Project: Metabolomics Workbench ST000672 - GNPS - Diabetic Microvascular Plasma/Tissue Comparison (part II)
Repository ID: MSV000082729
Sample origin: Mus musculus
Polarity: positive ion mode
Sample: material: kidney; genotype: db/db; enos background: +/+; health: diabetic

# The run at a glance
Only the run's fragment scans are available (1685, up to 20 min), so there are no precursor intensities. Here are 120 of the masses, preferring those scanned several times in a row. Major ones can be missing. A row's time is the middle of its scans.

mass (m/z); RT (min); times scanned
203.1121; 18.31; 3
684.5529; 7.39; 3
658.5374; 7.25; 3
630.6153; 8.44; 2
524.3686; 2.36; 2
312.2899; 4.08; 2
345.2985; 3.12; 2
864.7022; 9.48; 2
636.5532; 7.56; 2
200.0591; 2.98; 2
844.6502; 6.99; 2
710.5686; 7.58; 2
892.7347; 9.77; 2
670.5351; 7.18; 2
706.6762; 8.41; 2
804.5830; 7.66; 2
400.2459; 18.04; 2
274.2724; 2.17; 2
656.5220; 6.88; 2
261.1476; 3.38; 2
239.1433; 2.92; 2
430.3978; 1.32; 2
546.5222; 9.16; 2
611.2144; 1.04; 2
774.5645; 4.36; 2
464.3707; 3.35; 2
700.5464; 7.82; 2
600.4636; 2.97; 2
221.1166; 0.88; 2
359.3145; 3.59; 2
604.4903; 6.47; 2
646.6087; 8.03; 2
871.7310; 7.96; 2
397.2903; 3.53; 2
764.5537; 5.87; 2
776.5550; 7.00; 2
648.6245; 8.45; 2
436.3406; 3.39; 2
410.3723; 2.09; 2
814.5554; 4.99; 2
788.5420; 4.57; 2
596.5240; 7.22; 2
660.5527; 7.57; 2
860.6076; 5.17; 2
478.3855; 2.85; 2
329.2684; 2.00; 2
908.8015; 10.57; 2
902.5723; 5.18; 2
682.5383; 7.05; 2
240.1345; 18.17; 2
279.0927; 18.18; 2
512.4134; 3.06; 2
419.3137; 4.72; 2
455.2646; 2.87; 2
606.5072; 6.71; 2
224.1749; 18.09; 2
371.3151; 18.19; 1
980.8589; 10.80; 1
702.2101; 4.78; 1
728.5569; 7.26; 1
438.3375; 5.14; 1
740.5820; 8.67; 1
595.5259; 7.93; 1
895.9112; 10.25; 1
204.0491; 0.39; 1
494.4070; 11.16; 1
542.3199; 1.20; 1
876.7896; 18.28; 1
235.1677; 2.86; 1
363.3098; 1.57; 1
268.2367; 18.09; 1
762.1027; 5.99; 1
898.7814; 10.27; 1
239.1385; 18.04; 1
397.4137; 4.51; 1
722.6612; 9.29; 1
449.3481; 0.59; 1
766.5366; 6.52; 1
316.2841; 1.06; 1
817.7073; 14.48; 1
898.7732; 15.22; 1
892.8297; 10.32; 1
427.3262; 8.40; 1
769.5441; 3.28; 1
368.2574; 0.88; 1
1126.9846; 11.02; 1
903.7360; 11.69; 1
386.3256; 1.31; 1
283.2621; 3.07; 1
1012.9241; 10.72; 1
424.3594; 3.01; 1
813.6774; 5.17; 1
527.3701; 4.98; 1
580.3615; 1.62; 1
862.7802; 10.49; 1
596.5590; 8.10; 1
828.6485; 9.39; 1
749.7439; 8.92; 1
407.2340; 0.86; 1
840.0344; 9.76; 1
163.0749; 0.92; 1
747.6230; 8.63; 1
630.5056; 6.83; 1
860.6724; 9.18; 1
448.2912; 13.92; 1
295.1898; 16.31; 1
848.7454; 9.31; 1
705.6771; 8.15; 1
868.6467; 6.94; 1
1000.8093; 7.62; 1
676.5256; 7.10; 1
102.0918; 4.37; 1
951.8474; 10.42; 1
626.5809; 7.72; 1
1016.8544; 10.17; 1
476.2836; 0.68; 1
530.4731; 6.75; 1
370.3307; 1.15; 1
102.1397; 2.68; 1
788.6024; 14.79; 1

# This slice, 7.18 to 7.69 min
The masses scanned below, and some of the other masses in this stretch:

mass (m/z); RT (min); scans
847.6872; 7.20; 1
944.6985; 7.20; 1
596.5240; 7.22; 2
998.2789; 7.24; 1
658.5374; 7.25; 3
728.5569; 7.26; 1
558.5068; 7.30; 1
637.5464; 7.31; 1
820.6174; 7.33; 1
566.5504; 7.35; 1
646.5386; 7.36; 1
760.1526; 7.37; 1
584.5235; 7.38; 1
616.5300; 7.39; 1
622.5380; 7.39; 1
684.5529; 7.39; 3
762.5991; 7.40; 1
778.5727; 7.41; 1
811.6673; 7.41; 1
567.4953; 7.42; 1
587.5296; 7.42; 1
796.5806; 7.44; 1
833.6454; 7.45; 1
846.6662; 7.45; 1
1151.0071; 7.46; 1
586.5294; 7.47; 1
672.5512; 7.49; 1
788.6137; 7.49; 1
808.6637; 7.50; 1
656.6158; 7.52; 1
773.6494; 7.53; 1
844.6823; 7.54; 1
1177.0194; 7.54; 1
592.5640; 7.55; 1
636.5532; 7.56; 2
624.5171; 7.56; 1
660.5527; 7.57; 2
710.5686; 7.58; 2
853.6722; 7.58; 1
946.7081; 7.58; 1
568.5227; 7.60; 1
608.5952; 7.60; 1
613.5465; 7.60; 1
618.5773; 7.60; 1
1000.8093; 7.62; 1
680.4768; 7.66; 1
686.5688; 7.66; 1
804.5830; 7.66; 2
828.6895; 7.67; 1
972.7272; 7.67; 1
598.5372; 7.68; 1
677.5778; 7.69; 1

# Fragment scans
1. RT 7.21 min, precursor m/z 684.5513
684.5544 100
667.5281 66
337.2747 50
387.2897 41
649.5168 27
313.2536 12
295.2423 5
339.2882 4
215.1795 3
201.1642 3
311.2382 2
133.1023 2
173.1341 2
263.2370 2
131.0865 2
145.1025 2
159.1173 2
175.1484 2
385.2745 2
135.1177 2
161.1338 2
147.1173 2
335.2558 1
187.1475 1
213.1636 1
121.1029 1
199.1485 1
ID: The fragments point to diacylglycerol: DG 18:2_22:5, C43H70O5, [M+NH4]+.
Peak assignments: m/z 684.5544 C43H74NO5+ (precursor); m/z 667.5281 C43H71O5+ (NH3 lost); m/z 649.5168 C43H69O4+ (H2O + NH3 lost); m/z 387.2897 C25H39O3+; m/z 339.2882 C21H39O3+; m/z 337.2747 C21H37O3+; m/z 313.2536 C22H33O+; m/z 295.2423 C22H31+; m/z 215.1795 C16H23+; m/z 201.1642 C15H21+

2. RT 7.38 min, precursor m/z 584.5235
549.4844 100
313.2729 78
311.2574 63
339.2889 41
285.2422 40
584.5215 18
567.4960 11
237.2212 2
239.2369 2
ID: [M+NH4]+ of DG 32:1, C35H66O5 (rule-based lipid annotation).
Peak assignments: m/z 584.5215 C35H70NO5+ (precursor); m/z 567.4960 C35H67O5+ (NH3 lost); m/z 549.4844 C35H65O4+ (H2O + NH3 lost); m/z 339.2889 C21H39O3+; m/z 313.2729 C19H37O3+; m/z 311.2574 C19H35O3+; m/z 285.2422 C17H33O3+

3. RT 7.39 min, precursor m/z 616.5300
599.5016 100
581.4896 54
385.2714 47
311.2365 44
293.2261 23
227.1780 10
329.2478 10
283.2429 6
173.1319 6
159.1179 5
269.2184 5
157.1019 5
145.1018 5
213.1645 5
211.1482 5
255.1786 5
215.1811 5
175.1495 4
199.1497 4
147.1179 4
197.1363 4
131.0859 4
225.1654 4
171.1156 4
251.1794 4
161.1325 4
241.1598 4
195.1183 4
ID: Ion formula probably C39H70NO4+.
Peak assignments: m/z 599.5016 C39H67O4+ (NH3 lost); m/z 581.4896 C39H65O3+ (H2O + NH3 lost); m/z 329.2478 C22H33O2+; m/z 311.2365 C22H31O+; m/z 293.2261 C22H29+; m/z 283.2429 C21H31+; m/z 213.1645 C16H21+; m/z 211.1482 C16H19+; m/z 173.1319 C13H17+; m/z 157.1019 C12H13+; m/z 145.1018 C11H13+; m/z 131.0859 C10H11+

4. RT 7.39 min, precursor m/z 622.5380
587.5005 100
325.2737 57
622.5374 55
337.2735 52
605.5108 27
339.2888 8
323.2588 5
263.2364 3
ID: [M+NH4]+ of DG 17:1_18:2, C38H68O5 (rule-based lipid annotation).
Peak assignments: m/z 622.5374 C38H72NO5+ (precursor); m/z 605.5108 C38H69O5+ (NH3 lost); m/z 587.5005 C38H67O4+ (H2O + NH3 lost); m/z 339.2888 C21H39O3+; m/z 337.2735 C21H37O3+; m/z 325.2737 C20H37O3+; m/z 323.2588 C20H35O3+

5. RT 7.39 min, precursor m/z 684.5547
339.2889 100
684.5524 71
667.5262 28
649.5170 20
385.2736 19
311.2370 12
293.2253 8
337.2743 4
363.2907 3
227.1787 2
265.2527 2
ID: DG 18:1_22:6, C43H70O5, [M+NH4]+; diacylglycerol by its class-specific fragments.
Peak assignments: m/z 684.5524 C43H74NO5+ (precursor); m/z 667.5262 C43H71O5+ (NH3 lost); m/z 649.5170 C43H69O4+ (H2O + NH3 lost); m/z 385.2736 C25H37O3+; m/z 339.2889 C21H39O3+; m/z 337.2743 C21H37O3+; m/z 311.2370 C22H31O+; m/z 293.2253 C22H29+

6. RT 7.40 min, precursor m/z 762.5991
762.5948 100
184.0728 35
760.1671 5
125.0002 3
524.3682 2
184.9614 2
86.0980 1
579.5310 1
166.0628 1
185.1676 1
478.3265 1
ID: Level 3: PC 34:0 | C42H84NO8P | [M+H]+.
Peak assignments: m/z 762.5948 C42H85NO8P+ (precursor); m/z 524.3682 C26H55NO7P+; m/z 184.0728 C5H15NO4P+; m/z 125.0002 C2H6O4P+

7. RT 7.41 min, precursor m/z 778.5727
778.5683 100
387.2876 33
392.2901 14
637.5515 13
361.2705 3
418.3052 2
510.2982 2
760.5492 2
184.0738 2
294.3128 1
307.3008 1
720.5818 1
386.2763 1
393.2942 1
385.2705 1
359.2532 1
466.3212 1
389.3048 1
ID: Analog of PE O-38:6; mass difference +28.0313, +C2H4. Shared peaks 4, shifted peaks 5. Formula C45H80NO7P, [M+H]+. The link is tentative.
Peak assignments: m/z 778.5683 C45H81NO7P+ (precursor); m/z 510.2982 C27H45NO6P+; m/z 392.2901 C20H43NO4P+; m/z 389.3048 C25H41O3+; m/z 387.2876 C25H39O3+; m/z 307.3008 C21H39O+; m/z 184.0738 C5H15NO4P+

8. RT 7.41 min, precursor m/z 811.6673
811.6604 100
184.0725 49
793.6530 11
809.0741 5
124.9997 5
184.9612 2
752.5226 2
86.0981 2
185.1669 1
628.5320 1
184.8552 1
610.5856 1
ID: Fragments are those of a sphingomyelin. Mass fits SM 42:3;O2, C47H91N2O6P, as [M+H]+.
Peak assignments: m/z 811.6604 C47H92N2O6P+ (precursor); m/z 184.0725 C5H15NO4P+; m/z 124.9997 C2H6O4P+

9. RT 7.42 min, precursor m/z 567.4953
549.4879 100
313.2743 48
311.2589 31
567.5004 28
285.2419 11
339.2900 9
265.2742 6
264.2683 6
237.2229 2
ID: Comes out with scan 2, and the two masses fit one molecule, C35H66O5, as [M+NH4]+ there and [M+H]+ here. That would make the ion C35H67O5+.
Peak assignments: m/z 567.5004 C35H67O5+ (precursor); m/z 549.4879 C35H65O4+ (H2O lost); m/z 339.2900 C21H39O3+; m/z 313.2743 C19H37O3+; m/z 311.2589 C19H35O3+; m/z 285.2419 C17H33O3+

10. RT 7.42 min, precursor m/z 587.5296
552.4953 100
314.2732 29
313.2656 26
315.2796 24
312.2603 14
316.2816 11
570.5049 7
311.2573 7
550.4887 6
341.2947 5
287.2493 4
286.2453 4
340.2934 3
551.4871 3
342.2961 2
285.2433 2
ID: Losses from the precursor: H2O + NH3 to 552.4953. Formula candidates: C34H71N2O5+ 0.58. If right, neutral C34H67NO5, [M+NH4]+. Under C34H71N2O5+: fragment formulas: 552.4953 C34H66NO4+, 315.2796 C21H35N2+, 313.2656 C21H33N2+, 311.2573 C19H35O3+, 287.2493 C19H31N2+.

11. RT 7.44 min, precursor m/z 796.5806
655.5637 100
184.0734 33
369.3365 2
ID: The ion is C45H83NO8P+. Estimated probability 1.00. Class: Glycerophospholipids.
Peak assignments: m/z 655.5637 C43H75O4+; m/z 184.0734 C5H15NO4P+

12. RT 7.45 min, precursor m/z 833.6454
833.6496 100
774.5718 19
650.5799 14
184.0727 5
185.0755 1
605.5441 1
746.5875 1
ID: Appears at about the same time as scan 8, and the two masses fit one molecule, C47H91N2O6P, as [M+H]+ there and [M+Na]+ here. That would make the ion C47H91N2NaO6P+.

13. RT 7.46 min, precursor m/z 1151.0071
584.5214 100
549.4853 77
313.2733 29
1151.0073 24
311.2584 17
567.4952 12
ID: Appears at about the same time as scan 2, and together they fit one molecule, C35H66O5, as [M+NH4]+ there and [2M+NH4]+ here. That would make the ion C70H136NO10+.

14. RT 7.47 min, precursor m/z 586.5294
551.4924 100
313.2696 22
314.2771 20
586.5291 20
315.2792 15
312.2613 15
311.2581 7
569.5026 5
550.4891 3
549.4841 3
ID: Ion formula probably C35H70NO5+. The selected precursor is its M+2 isotope peak. Estimated probability 0.64.

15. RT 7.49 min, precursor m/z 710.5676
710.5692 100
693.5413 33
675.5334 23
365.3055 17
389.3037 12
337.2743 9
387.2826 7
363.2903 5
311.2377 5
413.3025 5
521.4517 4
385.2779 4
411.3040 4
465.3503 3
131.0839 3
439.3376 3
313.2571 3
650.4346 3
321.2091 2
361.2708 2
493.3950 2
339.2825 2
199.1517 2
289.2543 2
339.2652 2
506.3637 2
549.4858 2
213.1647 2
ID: DG 42:8, C45H72O5, [M+NH4]+; diacylglycerol by its class-specific fragments.
Peak assignments: m/z 710.5692 C45H76NO5+ (precursor); m/z 693.5413 C45H73O5+ (NH3 lost); m/z 675.5334 C45H71O4+ (H2O + NH3 lost); m/z 549.4858 C35H65O4+; m/z 413.3025 C27H41O3+; m/z 389.3037 C25H41O3+; m/z 385.2779 C28H35N+•; m/z 365.3055 C23H41O3+; m/z 363.2903 C23H39O3+; m/z 337.2743 C21H37O3+; m/z 311.2377 C22H31O+; m/z 289.2543 C20H33O+; m/z 213.1647 C16H21+

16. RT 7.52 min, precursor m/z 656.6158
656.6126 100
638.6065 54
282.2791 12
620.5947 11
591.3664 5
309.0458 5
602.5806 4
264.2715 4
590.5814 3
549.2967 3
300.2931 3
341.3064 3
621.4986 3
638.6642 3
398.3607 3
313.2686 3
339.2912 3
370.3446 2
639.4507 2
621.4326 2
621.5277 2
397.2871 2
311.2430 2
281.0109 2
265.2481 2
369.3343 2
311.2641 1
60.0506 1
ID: Losses from the precursor: H2O to 638.6065, 2 H2O to 620.5947. Formula candidates: C40H82NO5+ 0.96. If right, neutral C40H81NO5, [M+H]+. Under C40H82NO5+: fragments: 638.6065 C40H80NO4+, 620.5947 C40H78NO3+, 398.3607 C24H48NO3+, 341.3064 C21H41O3+, 339.2912 C21H39O3+, 282.2791 C18H36NO+.

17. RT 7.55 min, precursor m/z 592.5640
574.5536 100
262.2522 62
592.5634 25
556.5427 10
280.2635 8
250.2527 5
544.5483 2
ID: A weak lead: Cer 38:2;O2, C38H73NO3, [M+H]+. Estimated probability 0.59.
Peak assignments: m/z 592.5634 C38H74NO3+ (precursor); m/z 574.5536 C38H72NO2+ (H2O lost); m/z 556.5427 C38H70NO+ (2 H2O lost); m/z 280.2635 C18H34NO+; m/z 262.2522 C18H32N+; m/z 250.2527 C17H32N+

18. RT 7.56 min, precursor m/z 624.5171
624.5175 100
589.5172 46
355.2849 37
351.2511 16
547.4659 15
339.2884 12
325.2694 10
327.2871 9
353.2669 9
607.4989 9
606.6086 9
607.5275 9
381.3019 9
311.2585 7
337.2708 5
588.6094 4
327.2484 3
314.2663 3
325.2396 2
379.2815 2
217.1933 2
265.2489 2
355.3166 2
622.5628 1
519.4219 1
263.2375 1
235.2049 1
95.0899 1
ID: Ion formula probably C37H70NO6+.

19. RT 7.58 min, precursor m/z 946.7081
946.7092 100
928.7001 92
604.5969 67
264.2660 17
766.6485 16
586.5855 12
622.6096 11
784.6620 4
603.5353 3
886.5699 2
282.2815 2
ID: Losses from the precursor: H2O to 928.7001, C6H12O6 to 766.6485, C12H20O10 to 622.6096.

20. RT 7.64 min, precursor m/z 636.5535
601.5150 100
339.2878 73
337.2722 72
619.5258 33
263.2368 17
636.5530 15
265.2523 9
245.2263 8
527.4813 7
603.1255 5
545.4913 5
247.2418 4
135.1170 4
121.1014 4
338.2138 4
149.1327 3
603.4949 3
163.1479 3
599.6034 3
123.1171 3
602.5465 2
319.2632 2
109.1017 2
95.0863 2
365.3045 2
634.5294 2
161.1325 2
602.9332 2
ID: Fragments are those of a diacylglycerol. Mass fits DG 18:1_18:2, C39H70O5, as [M+NH4]+.
Peak assignments: m/z 636.5530 C39H74NO5+ (precursor); m/z 619.5258 C39H71O5+ (NH3 lost); m/z 545.4913 C36H65O3+ (C3H9NO2 lost); m/z 527.4813 C36H63O2+; m/z 339.2878 C21H39O3+; m/z 337.2722 C21H37O3+; m/z 265.2523 C18H33O+; m/z 263.2368 C18H31O+; m/z 247.2418 C18H31+; m/z 245.2263 C18H29+; m/z 135.1170 C10H15+

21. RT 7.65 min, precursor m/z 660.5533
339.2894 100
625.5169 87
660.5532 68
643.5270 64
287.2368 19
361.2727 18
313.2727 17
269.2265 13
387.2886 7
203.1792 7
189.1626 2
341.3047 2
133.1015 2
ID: DG 38:5, C41H70O5, [M+NH4]+; diacylglycerol by its class-specific fragments.
Peak assignments: m/z 660.5532 C41H74NO5+ (precursor); m/z 643.5270 C41H71O5+ (NH3 lost); m/z 625.5169 C41H69O4+ (H2O + NH3 lost); m/z 387.2886 C25H39O3+; m/z 361.2727 C23H37O3+; m/z 339.2894 C21H39O3+; m/z 313.2727 C19H37O3+; m/z 287.2368 C20H31O+; m/z 269.2265 C20H29+; m/z 203.1792 C15H23+

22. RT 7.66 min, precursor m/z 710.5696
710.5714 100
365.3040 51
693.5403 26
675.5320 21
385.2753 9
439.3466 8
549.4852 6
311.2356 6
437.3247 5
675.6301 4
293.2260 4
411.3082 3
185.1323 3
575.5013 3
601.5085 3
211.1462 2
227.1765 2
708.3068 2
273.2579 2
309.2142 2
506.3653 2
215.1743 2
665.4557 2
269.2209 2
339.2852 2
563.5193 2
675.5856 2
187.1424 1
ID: diacylglycerol; DG 20:2_22:6; C45H72O5; [M+NH4]+.
Peak assignments: m/z 710.5714 C45H76NO5+ (precursor); m/z 675.5320 C45H71O4+ (H2O + NH3 lost); m/z 575.5013 C37H67O4+; m/z 549.4852 C35H65O4+; m/z 439.3466 C29H45NO2+•; m/z 437.3247 C26H45O5+; m/z 411.3082 C24H43O5+; m/z 385.2753 C25H37O3+; m/z 365.3040 C23H41O3+; m/z 311.2356 C22H31O+; m/z 293.2260 C22H29+; m/z 273.2579 C20H33+; m/z 185.1323 C14H17+

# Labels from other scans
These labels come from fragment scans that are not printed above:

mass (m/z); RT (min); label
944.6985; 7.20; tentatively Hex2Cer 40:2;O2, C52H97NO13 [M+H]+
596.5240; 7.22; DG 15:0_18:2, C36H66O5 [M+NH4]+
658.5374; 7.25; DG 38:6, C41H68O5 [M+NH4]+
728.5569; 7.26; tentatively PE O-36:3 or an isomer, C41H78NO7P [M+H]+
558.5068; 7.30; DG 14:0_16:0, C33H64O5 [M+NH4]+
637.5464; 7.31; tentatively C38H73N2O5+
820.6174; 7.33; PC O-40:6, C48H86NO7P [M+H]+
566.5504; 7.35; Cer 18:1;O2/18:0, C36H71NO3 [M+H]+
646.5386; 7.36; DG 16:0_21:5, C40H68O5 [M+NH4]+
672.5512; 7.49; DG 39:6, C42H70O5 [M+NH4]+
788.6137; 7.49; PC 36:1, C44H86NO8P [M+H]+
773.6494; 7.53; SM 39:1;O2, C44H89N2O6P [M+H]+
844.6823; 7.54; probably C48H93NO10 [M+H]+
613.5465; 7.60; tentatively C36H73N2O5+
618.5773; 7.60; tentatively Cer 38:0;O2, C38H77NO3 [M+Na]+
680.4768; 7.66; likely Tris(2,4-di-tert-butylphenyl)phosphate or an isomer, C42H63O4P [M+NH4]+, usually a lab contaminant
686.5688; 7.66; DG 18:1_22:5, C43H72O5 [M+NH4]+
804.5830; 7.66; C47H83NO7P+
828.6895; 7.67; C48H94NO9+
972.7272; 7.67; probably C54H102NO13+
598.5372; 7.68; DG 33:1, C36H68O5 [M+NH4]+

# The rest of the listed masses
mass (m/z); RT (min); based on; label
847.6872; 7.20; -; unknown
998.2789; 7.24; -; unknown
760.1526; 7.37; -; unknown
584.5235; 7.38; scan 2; DG 32:1, C35H66O5 [M+NH4]+
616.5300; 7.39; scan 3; tentatively C39H70NO4+
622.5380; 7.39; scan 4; DG 17:1_18:2, C38H68O5 [M+NH4]+
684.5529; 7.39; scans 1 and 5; DG 18:2_22:5, C43H70O5 [M+NH4]+
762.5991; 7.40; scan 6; PC 34:0, C42H84NO8P [M+H]+
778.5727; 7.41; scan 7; probably C45H80NO7P [M+H]+
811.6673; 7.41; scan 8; SM 42:3;O2, C47H91N2O6P [M+H]+
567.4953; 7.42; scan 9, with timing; probably [M+H]+ of the molecule that gives 584.5235 (DG 32:1)
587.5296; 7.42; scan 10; unknown
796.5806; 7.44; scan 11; C45H83NO8P+
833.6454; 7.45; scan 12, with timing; probably [M+Na]+ of the molecule that gives 811.6673 (SM 42:3;O2)
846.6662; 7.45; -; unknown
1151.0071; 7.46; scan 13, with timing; probably [2M+NH4]+ of the molecule that gives 584.5235 (DG 32:1)
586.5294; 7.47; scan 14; perhaps an isotope peak of C35H70NO5+
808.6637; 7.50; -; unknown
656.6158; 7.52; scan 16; unknown
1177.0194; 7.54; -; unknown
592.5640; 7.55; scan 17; tentatively Cer 38:2;O2, C38H73NO3 [M+H]+
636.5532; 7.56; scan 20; DG 18:1_18:2, C39H70O5 [M+NH4]+
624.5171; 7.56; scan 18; tentatively C37H70NO6+
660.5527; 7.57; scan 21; DG 38:5, C41H70O5 [M+NH4]+
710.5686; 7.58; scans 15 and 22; DG 42:8, C45H72O5 [M+NH4]+
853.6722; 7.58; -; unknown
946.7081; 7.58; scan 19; unknown
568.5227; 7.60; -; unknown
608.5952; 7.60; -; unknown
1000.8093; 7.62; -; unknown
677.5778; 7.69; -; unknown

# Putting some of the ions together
- At 7.38 min, 3 masses probably come from one molecule, DG 32:1 (C35H66O5): 584.5235 [M+NH4]+, 567.4953 [M+H]+ and 1151.0071 [2M+NH4]+.
- At 7.41 min, 2 masses probably come from one molecule, SM 42:3;O2 (C47H91N2O6P): 811.6673 [M+H]+ and 833.6454 [M+Na]+.